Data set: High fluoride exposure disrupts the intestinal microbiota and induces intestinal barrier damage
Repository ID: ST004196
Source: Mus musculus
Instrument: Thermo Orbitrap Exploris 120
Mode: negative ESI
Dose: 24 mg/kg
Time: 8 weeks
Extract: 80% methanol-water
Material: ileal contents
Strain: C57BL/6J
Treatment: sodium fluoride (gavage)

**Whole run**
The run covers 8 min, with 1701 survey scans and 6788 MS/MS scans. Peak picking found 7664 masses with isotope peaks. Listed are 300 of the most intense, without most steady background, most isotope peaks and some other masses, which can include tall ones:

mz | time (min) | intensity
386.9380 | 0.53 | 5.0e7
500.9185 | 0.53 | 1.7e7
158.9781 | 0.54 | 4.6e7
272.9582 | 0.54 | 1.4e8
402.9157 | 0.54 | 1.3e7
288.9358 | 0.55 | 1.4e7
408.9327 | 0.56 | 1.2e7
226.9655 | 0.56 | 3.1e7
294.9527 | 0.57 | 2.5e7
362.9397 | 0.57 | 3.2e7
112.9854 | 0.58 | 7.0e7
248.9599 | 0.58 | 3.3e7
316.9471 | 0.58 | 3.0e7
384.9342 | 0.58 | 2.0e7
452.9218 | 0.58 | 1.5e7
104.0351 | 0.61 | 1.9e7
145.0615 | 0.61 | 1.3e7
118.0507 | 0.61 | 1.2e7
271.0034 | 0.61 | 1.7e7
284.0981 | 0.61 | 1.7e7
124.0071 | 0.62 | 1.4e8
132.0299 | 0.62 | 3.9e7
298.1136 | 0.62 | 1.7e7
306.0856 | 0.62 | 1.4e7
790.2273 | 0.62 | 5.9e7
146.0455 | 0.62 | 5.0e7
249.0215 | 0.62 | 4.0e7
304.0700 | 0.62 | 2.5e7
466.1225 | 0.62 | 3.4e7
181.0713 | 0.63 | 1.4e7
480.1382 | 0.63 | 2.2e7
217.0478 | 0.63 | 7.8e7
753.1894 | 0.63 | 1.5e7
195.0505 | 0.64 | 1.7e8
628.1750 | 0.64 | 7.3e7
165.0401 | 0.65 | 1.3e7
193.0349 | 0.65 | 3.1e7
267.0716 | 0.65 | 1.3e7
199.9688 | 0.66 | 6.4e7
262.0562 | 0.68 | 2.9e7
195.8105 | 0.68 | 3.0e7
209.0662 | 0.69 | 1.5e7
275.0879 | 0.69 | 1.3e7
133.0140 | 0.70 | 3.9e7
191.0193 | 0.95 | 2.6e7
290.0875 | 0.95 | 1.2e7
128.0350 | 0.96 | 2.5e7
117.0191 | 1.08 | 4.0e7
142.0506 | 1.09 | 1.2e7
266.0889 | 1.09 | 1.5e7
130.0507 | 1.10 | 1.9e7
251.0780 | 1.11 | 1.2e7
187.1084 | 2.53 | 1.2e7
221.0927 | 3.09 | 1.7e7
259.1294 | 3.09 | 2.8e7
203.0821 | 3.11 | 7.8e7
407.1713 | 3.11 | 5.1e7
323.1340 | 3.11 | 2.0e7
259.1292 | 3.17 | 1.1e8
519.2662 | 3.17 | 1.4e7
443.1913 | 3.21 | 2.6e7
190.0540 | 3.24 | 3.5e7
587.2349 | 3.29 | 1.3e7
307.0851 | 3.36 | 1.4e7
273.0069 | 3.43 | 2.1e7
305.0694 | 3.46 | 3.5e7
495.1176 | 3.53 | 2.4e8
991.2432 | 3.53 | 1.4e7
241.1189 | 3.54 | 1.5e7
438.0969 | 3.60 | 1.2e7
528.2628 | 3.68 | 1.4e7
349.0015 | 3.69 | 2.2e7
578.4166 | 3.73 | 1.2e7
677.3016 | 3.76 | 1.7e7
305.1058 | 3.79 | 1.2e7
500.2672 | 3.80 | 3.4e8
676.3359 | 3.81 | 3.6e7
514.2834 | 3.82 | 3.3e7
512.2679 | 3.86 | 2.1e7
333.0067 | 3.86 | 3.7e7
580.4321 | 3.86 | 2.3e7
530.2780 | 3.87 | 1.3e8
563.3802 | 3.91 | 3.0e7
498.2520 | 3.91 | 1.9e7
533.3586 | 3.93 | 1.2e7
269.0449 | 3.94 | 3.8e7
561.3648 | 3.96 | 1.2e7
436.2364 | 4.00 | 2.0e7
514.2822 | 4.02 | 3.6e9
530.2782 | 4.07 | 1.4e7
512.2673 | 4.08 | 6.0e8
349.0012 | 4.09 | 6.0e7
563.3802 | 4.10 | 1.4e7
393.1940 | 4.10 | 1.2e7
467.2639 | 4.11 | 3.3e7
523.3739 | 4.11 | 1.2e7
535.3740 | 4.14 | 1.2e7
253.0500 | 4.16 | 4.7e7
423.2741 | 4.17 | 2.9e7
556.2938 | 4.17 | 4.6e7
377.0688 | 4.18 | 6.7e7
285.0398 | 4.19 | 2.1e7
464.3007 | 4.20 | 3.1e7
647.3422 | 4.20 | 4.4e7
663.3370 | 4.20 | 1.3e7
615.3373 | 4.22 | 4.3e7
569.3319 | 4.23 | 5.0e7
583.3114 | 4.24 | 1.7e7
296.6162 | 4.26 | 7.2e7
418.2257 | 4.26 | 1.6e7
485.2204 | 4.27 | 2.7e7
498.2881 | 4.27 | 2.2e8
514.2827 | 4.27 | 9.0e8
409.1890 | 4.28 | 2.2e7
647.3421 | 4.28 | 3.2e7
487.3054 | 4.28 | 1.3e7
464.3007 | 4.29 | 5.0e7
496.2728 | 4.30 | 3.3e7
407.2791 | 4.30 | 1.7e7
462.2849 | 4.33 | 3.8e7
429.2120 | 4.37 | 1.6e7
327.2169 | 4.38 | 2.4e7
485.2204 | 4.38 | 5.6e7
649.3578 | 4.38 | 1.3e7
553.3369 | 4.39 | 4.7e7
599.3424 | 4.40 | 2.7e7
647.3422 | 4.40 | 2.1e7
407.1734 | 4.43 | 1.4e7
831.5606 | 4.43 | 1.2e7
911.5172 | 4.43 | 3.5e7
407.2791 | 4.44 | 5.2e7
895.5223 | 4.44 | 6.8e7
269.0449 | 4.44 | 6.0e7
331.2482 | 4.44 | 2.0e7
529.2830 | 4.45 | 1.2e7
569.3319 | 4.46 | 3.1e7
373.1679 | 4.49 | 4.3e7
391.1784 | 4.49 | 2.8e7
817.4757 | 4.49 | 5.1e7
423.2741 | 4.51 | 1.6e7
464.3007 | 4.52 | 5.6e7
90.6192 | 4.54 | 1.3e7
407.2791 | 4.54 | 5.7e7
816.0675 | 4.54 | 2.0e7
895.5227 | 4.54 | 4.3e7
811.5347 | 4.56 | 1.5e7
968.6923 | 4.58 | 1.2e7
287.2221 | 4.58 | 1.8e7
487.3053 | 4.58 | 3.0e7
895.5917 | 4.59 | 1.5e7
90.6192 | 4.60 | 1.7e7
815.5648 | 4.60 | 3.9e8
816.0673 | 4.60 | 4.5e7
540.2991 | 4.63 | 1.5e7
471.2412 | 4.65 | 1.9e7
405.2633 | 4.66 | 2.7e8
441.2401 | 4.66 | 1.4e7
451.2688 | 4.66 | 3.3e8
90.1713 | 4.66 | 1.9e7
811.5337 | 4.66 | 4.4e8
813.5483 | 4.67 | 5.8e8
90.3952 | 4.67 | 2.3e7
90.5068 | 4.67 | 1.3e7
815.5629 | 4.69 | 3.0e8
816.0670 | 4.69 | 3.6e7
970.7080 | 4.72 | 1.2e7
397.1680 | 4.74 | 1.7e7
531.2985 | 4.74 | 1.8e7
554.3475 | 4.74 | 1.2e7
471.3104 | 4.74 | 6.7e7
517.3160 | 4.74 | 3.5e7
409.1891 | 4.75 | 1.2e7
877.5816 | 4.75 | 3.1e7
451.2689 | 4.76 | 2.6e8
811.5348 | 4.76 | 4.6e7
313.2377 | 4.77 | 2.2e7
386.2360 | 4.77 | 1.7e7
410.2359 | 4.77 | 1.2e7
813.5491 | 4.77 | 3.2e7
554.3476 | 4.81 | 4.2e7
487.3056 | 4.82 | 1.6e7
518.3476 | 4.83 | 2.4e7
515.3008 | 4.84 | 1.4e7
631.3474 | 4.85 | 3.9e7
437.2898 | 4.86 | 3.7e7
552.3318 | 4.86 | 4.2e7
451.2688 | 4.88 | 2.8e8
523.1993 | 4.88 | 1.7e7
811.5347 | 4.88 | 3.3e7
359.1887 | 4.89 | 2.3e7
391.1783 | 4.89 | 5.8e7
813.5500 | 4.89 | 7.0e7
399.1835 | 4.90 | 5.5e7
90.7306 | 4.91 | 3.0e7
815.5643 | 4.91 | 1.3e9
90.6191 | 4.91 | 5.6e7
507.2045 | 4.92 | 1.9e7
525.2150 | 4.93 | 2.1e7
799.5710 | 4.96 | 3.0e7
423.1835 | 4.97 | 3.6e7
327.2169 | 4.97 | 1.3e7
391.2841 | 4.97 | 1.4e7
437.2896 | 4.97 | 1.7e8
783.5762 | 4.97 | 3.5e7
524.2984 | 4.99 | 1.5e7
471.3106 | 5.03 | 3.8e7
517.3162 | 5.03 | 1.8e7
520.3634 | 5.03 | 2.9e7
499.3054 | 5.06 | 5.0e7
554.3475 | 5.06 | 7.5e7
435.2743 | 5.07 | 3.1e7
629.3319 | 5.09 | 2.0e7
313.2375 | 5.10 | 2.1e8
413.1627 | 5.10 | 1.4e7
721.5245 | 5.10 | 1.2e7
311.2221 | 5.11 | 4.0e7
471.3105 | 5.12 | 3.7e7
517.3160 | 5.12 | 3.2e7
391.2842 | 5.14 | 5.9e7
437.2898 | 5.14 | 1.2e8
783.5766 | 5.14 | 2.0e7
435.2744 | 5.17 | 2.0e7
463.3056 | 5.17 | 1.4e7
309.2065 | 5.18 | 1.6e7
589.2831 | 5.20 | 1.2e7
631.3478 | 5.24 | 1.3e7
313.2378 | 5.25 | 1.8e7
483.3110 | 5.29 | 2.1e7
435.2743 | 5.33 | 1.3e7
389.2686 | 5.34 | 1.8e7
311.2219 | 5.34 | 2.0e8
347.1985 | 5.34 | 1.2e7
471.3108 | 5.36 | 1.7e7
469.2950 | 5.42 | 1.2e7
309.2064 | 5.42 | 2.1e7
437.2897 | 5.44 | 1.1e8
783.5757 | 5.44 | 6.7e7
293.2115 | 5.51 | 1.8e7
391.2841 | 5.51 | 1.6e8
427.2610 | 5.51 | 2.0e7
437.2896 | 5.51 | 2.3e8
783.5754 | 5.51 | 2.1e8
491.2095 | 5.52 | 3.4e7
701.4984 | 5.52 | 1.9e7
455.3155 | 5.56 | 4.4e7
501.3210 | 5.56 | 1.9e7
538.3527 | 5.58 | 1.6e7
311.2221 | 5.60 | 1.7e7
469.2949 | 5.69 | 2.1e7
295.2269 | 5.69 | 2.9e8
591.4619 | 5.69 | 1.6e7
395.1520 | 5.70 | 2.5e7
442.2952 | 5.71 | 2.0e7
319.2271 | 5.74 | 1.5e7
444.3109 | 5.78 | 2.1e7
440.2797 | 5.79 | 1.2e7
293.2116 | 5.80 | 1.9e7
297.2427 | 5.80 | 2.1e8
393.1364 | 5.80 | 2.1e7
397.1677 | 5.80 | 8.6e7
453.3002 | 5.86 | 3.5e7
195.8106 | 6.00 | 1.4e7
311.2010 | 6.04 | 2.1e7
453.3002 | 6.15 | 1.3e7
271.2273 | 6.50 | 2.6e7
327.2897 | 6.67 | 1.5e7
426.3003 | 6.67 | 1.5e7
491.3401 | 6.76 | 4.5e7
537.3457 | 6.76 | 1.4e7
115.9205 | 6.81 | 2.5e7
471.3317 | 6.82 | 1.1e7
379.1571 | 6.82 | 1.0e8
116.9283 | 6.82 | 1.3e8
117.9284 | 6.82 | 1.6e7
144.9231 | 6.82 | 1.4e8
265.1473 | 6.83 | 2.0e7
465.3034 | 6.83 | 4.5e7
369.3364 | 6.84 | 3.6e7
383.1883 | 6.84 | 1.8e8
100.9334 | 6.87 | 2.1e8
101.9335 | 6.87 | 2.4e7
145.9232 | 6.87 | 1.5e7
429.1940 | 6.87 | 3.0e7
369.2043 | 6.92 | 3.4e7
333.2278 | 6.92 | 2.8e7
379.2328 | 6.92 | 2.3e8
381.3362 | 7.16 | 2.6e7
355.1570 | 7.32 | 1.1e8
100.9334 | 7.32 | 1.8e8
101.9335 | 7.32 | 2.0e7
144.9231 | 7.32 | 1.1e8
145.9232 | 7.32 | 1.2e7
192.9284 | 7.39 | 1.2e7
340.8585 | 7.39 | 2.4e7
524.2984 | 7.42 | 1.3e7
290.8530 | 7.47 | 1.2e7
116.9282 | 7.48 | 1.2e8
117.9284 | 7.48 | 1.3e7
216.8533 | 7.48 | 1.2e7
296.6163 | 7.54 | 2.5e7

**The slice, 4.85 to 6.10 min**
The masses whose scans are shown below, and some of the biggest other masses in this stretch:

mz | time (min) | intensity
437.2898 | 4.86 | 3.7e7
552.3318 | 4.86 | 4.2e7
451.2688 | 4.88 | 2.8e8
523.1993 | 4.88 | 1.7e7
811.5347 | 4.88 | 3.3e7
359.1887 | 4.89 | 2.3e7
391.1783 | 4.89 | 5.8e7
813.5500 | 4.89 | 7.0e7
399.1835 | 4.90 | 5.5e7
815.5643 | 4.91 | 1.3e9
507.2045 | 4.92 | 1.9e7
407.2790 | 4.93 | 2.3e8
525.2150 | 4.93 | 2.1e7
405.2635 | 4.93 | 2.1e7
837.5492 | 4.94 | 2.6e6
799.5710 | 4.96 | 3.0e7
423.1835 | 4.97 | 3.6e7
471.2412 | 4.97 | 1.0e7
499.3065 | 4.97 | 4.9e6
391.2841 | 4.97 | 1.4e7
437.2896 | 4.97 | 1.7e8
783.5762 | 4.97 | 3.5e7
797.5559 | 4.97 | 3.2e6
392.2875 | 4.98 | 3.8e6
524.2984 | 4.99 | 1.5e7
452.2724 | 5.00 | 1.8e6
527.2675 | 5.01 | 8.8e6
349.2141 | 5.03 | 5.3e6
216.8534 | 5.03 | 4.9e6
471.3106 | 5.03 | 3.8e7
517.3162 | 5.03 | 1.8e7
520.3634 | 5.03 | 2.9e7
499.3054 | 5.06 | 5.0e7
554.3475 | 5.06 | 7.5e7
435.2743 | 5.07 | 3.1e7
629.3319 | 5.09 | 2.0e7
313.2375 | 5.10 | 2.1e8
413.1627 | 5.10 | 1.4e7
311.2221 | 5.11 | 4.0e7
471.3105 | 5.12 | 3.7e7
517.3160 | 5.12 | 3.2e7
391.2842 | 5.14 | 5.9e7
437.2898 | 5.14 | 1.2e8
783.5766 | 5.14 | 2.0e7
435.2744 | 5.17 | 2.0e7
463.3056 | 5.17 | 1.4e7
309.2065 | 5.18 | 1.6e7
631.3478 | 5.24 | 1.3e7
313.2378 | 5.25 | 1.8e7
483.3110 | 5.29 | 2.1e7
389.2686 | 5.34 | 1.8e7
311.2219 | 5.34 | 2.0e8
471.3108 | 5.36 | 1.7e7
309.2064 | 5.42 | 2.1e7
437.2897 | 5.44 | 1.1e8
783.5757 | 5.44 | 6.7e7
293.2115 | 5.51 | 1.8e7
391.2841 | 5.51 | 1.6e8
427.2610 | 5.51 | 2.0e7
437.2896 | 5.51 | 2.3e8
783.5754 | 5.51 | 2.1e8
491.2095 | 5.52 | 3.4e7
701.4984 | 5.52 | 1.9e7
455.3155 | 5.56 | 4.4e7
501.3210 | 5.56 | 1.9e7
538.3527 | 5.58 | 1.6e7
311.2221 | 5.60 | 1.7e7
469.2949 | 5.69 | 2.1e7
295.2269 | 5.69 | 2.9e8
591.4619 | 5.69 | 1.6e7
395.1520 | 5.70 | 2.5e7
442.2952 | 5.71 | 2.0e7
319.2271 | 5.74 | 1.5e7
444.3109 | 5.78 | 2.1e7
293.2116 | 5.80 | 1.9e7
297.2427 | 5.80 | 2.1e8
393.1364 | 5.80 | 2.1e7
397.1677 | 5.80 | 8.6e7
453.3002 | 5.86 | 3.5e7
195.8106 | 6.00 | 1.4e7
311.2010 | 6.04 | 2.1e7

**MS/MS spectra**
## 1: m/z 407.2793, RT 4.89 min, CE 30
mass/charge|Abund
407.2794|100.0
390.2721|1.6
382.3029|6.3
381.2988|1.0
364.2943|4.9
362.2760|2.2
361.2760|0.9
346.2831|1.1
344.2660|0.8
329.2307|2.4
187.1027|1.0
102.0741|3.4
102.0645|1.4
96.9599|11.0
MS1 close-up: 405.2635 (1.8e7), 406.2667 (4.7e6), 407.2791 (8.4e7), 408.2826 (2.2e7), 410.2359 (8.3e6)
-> Ion formula probably C24H39O5-.

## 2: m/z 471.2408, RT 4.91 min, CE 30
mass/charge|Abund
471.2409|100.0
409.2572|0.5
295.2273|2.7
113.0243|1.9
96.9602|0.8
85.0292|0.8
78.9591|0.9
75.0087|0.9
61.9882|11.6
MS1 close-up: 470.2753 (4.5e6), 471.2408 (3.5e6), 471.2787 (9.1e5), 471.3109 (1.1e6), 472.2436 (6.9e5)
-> Composition C24H39O7S-; not identified further. This scan alone may not settle the call.

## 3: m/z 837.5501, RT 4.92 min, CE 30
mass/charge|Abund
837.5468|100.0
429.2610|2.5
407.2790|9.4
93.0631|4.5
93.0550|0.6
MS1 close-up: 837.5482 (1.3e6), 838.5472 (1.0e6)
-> Elutes with scan 1, and together they fit one molecule, C24H40O5, as [M-H]- there and [2M+Na-2H]- here. So this ion is probably C48H78NaO10-.
Peaks: 837.5468 = C48H78NaO10- (precursor); 429.2610 = C24H38NaO5-; 407.2790 = C24H39O5-; 93.0550 = C3H9O3-

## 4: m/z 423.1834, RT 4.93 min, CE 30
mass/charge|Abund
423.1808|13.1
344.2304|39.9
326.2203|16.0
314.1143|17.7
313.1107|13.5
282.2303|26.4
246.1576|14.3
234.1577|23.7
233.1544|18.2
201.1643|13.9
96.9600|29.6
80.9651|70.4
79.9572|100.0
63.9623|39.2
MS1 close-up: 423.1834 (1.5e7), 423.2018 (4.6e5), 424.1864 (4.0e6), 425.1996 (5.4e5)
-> C22H31O6S-; most likely C22H32O6S as [M-H]-. No structure assigned. This scan alone may not settle the call. (p = 0.92).
Peaks: 423.1808 = C22H31O6S- (precursor); 313.1107 = C15H21O5S-; 233.1544 = C15H21O2-; 201.1643 = C15H21-; 96.9600 = HO4S-; 80.9651 = HO3S-

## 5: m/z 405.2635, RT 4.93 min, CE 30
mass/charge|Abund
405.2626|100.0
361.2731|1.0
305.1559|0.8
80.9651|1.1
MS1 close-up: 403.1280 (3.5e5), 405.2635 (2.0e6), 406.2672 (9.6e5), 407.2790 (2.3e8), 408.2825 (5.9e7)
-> C24H37O5-; most likely C24H38O5 as [M-H]-. No structure assigned.

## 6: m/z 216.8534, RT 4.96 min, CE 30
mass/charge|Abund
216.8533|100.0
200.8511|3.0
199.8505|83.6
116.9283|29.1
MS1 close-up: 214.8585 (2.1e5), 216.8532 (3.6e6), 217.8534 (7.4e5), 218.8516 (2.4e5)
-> Likely inorganic or metal-containing ion. (p = 0.80)

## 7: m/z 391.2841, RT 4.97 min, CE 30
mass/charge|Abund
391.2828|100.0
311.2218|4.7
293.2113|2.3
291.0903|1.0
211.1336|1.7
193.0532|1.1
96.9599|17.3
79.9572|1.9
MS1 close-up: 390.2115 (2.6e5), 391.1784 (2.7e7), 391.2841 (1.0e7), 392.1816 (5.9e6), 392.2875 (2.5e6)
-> Composition C24H39O4-; not identified further. Another ion of the same compound would help confirm this. The spectrum may be mixed.

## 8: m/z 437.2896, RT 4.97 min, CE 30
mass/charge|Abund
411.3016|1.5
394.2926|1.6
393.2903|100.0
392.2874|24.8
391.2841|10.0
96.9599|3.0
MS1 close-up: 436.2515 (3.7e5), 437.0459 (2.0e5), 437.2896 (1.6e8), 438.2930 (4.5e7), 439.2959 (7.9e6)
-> Comes out with scan 7, and the two masses fit one molecule, C24H40O4, as [M-H]- there and [M+HCOO]- here. That would make the ion C25H41O6-.

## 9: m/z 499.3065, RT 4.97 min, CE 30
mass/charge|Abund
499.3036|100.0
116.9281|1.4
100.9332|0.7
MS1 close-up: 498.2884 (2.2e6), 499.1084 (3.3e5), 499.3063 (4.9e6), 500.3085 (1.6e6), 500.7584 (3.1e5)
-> Composition C30H43O6-; not identified further. This scan alone may not settle the call.

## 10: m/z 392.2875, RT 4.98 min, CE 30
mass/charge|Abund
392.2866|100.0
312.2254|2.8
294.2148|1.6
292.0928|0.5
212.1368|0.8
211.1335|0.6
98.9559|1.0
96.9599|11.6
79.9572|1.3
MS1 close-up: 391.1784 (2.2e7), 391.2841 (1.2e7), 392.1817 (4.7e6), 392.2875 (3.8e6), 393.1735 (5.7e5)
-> Ion formula probably C24H39O4-. The selected precursor is its M+1 isotope peak. The spectrum may be mixed.

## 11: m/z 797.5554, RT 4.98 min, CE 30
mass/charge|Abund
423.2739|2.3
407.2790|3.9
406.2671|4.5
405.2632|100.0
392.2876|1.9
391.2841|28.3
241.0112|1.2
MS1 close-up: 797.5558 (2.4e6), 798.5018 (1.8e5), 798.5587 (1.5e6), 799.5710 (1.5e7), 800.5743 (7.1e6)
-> Ion formula probably C48H77O9-. (p = 0.54).
Peaks: 405.2632 = C24H37O5-; 391.2841 = C24H39O4-

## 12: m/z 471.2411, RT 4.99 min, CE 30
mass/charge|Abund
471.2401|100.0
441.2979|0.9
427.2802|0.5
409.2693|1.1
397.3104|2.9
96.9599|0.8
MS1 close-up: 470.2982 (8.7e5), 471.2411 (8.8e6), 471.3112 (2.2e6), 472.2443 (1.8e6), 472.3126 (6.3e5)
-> Composition C24H39O7S-; not identified further. This scan alone may not settle the call.

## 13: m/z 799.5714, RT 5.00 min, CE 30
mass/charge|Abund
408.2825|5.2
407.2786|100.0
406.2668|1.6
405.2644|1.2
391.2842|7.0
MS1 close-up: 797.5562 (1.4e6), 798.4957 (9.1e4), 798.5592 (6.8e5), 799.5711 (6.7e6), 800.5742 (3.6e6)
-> Ion formula probably C48H79O9-. (p = 0.58).
Peaks: 407.2786 = C24H39O5-; 391.2842 = C24H39O4-
Structure candidates for C48H80O9 [M-H]-, most likely first: CC(CCC(=O)O)C1CCC(C)C2C(O)CC3CC(OC(=O)CCC(C)C4CCC5C6C(O)CC7CC(O)CCC7(C)C6CC(O)C45C)CCC3(C)C2CC(O)C1 (25%); not listed (75%)

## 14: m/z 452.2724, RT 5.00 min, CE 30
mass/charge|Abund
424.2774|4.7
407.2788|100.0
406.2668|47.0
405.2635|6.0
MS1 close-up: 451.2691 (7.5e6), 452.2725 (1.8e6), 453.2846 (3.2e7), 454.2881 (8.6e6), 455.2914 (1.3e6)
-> Composition C25H39O7-; not identified further. (p = 0.98) Likely class: Steroids and steroid derivatives. The selected precursor is its M+1 isotope peak.

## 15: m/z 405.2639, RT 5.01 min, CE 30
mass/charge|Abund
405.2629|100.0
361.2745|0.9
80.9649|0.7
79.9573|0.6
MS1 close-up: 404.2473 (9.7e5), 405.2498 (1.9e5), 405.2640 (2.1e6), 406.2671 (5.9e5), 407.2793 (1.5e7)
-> Composition C24H37O5-; not identified further. This scan alone may not settle the call.

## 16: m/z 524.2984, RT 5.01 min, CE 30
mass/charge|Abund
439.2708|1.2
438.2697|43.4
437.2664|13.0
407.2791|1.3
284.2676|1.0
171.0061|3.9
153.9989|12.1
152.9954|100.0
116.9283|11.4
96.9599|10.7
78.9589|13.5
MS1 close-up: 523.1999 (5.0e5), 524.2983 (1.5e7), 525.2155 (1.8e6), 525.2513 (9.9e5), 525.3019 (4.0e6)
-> Likely the lipid LPS 18:0 (C24H48NO9P, [M-H]-). (p = 0.81).
Peaks: 437.2664 = C21H42O7P-; 152.9954 = C3H6O5P-; 78.9589 = O3P-

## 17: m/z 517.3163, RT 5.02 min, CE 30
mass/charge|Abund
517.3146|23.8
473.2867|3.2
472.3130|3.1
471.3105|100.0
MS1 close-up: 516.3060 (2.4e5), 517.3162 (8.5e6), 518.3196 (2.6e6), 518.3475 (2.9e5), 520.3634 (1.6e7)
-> Ion formula probably C30H45O7-. (p = 0.78).
Peaks: 517.3146 = C30H45O7- (precursor); 471.3105 = C29H43O5-

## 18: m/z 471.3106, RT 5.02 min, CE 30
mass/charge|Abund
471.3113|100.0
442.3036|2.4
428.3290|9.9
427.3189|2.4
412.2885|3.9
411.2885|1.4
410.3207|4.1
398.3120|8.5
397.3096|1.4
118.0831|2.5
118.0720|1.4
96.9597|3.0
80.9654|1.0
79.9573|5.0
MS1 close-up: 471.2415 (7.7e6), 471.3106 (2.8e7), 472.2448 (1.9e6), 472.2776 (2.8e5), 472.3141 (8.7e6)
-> Ion formula probably C29H43O5-.

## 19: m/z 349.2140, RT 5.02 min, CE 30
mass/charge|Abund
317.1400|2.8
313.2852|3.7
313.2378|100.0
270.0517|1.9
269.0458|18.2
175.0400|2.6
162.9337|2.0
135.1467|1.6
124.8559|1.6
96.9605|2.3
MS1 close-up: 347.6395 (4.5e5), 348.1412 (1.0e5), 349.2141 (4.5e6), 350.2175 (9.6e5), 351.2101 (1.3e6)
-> C18H34ClO4-; most likely C18H34O4 as [M+Cl]-. No structure assigned. (p = 0.79). Likely class: Fatty Acyls.
Peaks: 313.2378 = C18H33O4-
Structure candidates for C18H34O4 [M+Cl]-, most likely first: 9-hydroxy-9-(5-pentyloxolan-2-yl)nonanoic acid, CCCCCC1CCC(C(O)CCCCCCCC(=O)O)O1 (10%); not listed (90%)

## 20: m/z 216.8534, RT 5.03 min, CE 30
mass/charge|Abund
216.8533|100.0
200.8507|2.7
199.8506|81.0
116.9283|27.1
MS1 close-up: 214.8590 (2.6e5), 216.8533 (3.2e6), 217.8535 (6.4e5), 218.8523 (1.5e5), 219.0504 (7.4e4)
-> Likely inorganic or metal-containing ion. (p = 0.80)

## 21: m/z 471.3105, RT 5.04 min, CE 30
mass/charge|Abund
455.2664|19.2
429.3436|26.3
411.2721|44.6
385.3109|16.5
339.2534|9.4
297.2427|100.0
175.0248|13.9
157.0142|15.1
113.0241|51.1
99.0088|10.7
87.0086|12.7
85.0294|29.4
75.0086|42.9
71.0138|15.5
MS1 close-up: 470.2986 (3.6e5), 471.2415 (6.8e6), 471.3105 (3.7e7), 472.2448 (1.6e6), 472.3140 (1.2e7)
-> Ion formula probably C29H43O5-. (p = 0.69).
Peaks: 385.3109 = C26H41O2-; 339.2534 = C20H35O4-; 297.2427 = C18H33O3-; 157.0142 = C6H5O5-; 113.0241 = C5H5O3-; 99.0088 = C4H3O3-; 87.0086 = C3H3O3-; 85.0294 = C4H5O2-; 75.0086 = C2H3O3-; 71.0138 = C3H3O2-

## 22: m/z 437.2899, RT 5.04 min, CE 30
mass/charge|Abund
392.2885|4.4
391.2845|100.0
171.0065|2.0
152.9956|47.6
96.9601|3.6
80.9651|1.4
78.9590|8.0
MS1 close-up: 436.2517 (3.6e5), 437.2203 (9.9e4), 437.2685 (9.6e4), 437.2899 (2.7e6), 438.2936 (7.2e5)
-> Appears at about the same time as scan 7, and together they fit one molecule, C24H40O4, as [M-H]- there and [M+HCOO]- here. That would make the ion C25H41O6-.
Peaks: 391.2845 = C24H39O4-

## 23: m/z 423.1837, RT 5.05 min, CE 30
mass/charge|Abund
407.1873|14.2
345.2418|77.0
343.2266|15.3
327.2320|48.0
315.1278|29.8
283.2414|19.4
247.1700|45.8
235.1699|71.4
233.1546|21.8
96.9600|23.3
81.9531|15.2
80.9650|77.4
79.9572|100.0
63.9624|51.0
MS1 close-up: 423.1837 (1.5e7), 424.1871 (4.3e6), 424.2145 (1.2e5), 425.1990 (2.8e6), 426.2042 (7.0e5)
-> C22H31O6S-; most likely C22H32O6S as [M-H]-. No structure assigned. This scan alone may not settle the call. (p = 0.92).
Peaks: 343.2266 = C22H31O3-; 327.2320 = C22H31O2-; 247.1700 = C16H23O2-; 235.1699 = C15H23O2-; 233.1546 = C15H21O2-; 96.9600 = HO4S-; 80.9650 = HO3S-

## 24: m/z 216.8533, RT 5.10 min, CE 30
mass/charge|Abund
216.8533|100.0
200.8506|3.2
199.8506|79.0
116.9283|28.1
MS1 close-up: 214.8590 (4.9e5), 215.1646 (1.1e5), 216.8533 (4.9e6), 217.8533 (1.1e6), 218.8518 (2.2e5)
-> Likely inorganic or metal-containing ion. (p = 0.80)

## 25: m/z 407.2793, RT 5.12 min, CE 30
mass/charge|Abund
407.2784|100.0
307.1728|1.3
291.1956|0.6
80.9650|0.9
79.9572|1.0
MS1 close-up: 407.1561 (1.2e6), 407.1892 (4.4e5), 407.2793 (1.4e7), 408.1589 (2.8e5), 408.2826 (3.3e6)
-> Ion formula probably C24H39O5-. Another ion of the same compound would help confirm this.

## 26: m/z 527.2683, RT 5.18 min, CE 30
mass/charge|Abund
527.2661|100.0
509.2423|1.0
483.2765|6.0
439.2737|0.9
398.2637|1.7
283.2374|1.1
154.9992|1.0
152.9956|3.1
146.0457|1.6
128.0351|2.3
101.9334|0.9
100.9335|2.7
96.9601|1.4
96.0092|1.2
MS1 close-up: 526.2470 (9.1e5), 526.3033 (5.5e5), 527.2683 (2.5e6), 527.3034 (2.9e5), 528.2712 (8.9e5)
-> Low-mass fragments fit 146.0457 C5H8NO4-, 128.0351 C5H6NO3-, 96.0092 C4H2NO2-.

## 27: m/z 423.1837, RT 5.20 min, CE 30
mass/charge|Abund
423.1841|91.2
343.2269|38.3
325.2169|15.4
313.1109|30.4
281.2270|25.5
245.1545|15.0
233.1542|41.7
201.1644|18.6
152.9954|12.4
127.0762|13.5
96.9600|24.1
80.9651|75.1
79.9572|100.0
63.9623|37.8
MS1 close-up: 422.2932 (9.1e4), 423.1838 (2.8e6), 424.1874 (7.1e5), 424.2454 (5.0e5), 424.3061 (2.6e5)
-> C22H31O6S-; most likely C22H32O6S as [M-H]-. No structure assigned. (p = 0.99).
Peaks: 423.1841 = C22H31O6S- (precursor); 343.2269 = C22H31O3-; 325.2169 = C22H29O2-; 313.1109 = C15H21O5S-; 281.2270 = C21H29-; 245.1545 = C16H21O2-; 233.1542 = C15H21O2-; 201.1644 = C15H21-; 127.0762 = C7H11O2-; 96.9600 = HO4S-; 80.9651 = HO3S-

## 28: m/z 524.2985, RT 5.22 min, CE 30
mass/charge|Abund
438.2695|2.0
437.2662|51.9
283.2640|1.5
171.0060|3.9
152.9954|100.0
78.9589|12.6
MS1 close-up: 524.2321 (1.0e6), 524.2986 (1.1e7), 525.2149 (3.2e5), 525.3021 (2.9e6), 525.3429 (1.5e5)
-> Lipid LPS 18:0 (C24H48NO9P, [M-H]-), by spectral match. Belongs to lysophosphatidylserine.
Peaks: 437.2662 = C21H42O7P-; 283.2640 = C18H35O2-; 171.0060 = C3H8O6P-; 152.9954 = C3H6O5P-; 78.9589 = O3P-

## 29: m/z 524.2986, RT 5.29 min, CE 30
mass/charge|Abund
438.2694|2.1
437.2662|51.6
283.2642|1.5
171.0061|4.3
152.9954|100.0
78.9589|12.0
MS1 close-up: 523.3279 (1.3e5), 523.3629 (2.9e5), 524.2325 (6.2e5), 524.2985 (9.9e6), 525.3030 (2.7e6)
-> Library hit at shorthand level: LPS 18:0 | C24H48NO9P | [M-H]-. (lysophosphatidylserine).
Peaks: 437.2662 = C21H42O7P-; 283.2642 = C18H35O2-; 171.0061 = C3H8O6P-; 152.9954 = C3H6O5P-; 78.9589 = O3P-

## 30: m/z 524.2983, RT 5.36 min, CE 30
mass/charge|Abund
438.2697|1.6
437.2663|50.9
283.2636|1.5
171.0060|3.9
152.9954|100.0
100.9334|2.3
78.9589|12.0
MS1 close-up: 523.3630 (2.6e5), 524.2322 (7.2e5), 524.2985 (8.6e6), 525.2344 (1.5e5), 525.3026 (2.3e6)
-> [M-H]- of LPS 18:0, C24H48NO9P; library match, given at the level the spectrum supports. (lysophosphatidylserine).
Peaks: 437.2663 = C21H42O7P-; 283.2636 = C18H35O2-; 171.0060 = C3H8O6P-; 152.9954 = C3H6O5P-; 78.9589 = O3P-

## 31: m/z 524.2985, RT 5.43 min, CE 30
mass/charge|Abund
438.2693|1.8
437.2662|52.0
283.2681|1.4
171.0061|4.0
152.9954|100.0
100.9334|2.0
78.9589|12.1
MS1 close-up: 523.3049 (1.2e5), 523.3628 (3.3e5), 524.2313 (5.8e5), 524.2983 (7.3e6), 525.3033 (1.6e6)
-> Lipid LPS 18:0 (C24H48NO9P, [M-H]-), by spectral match. Branching and the place of the chain on the backbone are not determined. (lysophosphatidylserine).
Peaks: 437.2662 = C21H42O7P-; 171.0061 = C3H8O6P-; 152.9954 = C3H6O5P-; 78.9589 = O3P-

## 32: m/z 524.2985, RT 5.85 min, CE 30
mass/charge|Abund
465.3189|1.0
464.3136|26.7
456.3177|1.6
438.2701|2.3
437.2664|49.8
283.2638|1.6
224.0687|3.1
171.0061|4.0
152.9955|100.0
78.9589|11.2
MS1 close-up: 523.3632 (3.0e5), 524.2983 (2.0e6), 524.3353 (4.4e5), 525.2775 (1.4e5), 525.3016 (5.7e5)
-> LPS 18:0, C24H48NO9P, [M-H]- (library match). Compound class: lysophosphatidylserine.
Peaks: 437.2664 = C21H42O7P-; 283.2638 = C18H35O2-; 171.0061 = C3H8O6P-; 152.9955 = C3H6O5P-; 78.9589 = O3P-

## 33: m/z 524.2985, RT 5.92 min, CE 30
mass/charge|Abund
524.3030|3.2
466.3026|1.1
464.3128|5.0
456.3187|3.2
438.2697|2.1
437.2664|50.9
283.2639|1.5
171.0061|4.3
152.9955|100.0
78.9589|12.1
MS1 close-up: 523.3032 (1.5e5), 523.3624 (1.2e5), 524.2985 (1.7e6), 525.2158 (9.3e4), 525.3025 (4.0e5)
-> [M-H]- of LPS 18:0, C24H48NO9P; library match, given at the level the spectrum supports. Class: lysophosphatidylserine.
Peaks: 524.3030 = C24H47NO9P- (precursor); 437.2664 = C21H42O7P-; 283.2639 = C18H35O2-; 171.0061 = C3H8O6P-; 152.9955 = C3H6O5P-; 78.9589 = O3P-

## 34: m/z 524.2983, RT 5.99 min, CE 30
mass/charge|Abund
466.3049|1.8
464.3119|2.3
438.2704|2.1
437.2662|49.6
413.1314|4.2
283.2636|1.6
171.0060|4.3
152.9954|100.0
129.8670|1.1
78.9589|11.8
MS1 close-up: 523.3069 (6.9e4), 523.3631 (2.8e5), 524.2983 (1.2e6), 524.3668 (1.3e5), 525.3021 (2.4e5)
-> Lipid LPS 18:0 (C24H48NO9P, [M-H]-), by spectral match. Compound class: lysophosphatidylserine.
Peaks: 437.2662 = C21H42O7P-; 283.2636 = C18H35O2-; 171.0060 = C3H8O6P-; 152.9954 = C3H6O5P-; 78.9589 = O3P-

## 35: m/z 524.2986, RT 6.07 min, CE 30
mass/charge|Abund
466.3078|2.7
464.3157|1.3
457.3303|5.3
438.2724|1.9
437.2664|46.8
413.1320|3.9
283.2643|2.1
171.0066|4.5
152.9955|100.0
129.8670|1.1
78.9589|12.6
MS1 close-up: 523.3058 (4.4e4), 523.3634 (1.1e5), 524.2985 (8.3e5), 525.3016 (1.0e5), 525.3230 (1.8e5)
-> LPS 18:0, C24H48NO9P, [M-H]- (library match). Belongs to lysophosphatidylserine.
Peaks: 437.2664 = C21H42O7P-; 283.2643 = C18H35O2-; 171.0066 = C3H8O6P-; 152.9955 = C3H6O5P-; 78.9589 = O3P-

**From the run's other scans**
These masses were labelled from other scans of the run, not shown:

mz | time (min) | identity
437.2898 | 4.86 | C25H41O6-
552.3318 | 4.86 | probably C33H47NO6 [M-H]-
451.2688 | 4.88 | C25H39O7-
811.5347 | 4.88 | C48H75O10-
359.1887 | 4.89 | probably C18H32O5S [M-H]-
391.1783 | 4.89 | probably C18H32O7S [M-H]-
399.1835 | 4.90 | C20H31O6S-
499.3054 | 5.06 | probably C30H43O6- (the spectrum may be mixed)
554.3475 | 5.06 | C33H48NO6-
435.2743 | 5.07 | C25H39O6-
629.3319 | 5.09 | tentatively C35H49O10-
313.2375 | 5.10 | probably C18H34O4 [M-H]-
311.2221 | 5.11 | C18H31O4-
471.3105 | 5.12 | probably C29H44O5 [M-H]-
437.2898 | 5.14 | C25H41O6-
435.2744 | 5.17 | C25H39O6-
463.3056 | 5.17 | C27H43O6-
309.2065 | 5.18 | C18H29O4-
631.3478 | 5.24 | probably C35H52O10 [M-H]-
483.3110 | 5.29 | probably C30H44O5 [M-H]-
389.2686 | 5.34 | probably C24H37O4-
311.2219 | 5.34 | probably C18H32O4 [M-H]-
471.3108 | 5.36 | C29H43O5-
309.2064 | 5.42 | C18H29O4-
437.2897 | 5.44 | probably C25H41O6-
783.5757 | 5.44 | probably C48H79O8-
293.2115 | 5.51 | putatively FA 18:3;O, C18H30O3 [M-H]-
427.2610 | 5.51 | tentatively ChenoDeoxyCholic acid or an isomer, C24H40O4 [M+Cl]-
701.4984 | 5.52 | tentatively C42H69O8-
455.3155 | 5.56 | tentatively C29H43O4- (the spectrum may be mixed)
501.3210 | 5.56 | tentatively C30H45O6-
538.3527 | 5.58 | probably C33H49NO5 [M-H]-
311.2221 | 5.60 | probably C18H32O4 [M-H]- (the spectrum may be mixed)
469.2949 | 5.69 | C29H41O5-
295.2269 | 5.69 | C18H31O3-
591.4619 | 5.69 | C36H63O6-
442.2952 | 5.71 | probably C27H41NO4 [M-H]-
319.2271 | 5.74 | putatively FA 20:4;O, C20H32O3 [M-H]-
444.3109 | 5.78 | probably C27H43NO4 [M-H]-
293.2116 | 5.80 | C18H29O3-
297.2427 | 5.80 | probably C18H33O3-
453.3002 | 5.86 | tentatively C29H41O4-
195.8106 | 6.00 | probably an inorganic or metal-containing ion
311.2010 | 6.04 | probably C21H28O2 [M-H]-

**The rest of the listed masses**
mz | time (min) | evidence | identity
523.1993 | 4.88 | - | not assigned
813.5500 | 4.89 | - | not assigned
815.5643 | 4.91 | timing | probably [2M-H]- of the molecule that gives 407.2790 (tentatively C24H40O5)
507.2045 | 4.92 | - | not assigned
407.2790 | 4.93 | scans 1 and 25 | tentatively C24H39O5-, which with 815.5643 and 837.5492 fits [M-H]- of C24H40O5
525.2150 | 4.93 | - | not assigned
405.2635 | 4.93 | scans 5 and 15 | probably C24H38O5 [M-H]-
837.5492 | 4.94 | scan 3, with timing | probably [2M+Na-2H]- of the molecule that gives 407.2790 (tentatively C24H40O5)
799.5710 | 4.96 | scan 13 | tentatively C48H79O9-
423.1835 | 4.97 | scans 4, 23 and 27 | probably C22H32O6S [M-H]-
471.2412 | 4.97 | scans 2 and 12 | probably C24H39O7S-
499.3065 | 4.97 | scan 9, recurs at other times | probably C30H43O6- (perhaps background, or a peak's tail)
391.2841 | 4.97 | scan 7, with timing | probably [M-H]- of the molecule that gives 437.2896 (tentatively C24H40O4)
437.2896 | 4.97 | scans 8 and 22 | tentatively C25H41O6- (the spectrum may be mixed), which with 391.2841 and 783.5762 fits [M+HCOO]- of C24H40O4
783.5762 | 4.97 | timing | probably [2M-H]- of the molecule that gives 437.2896 (tentatively C24H40O4)
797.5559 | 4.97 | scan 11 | tentatively C48H77O9-
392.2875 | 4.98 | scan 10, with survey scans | probably an isotope peak of 391.2841
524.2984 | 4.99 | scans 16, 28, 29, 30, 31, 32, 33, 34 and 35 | likely LPS 18:0, C24H48NO9P [M-H]-
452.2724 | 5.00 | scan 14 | perhaps an isotope peak of C25H39O7-
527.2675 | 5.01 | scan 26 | not assigned
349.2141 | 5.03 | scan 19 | probably C18H34O4 [M+Cl]-
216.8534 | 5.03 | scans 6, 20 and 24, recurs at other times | probably an inorganic or metal-containing ion (perhaps background, or a peak's tail)
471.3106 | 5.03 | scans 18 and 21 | tentatively C29H43O5-
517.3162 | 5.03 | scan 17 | tentatively C30H45O7-
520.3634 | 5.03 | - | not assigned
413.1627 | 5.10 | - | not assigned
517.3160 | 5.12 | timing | probably [M+HCOO]- of the molecule that gives 471.3105 (C29H44O5)
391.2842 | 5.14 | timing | probably [M-H]- of the molecule that gives 437.2898 (C24H40O4)
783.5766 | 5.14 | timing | probably [2M-H]- of the molecule that gives 437.2898 (C24H40O4)
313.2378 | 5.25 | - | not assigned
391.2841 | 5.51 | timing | probably [M-H]- of the molecule that gives 427.2610 (tentatively ChenoDeoxyCholic acid or an isomer)
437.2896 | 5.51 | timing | probably [M+HCOO]- of the molecule that gives 427.2610 (tentatively ChenoDeoxyCholic acid or an isomer)
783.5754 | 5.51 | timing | probably [2M-H]- of the molecule that gives 427.2610 (tentatively ChenoDeoxyCholic acid or an isomer)
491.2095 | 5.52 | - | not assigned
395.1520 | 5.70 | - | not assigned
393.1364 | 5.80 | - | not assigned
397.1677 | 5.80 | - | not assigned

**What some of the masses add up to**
- At 4.93 min, 3 masses probably come from one molecule, C24H40O5: 407.2790 [M-H]-, 815.5643 [2M-H]- and 837.5492 [2M+Na-2H]-.
- At 4.97 min, 3 masses probably come from one molecule, C24H40O4: 437.2896 [M+HCOO]-, 391.2841 [M-H]- and 783.5762 [2M-H]-.
- At 5.12 min, 2 masses probably come from one molecule, C29H44O5: 471.3105 [M-H]- and 517.3160 [M+HCOO]-.
- At 5.14 min, 3 masses probably come from one molecule, C24H40O4: 437.2898 [M+HCOO]-, 391.2842 [M-H]- and 783.5766 [2M-H]-.
- At 5.51 min, 4 masses probably come from one molecule, tentatively ChenoDeoxyCholic acid or an isomer (C24H40O4): 427.2610 [M+Cl]-, 391.2841 [M-H]-, 437.2896 [M+HCOO]- and 783.5754 [2M-H]-.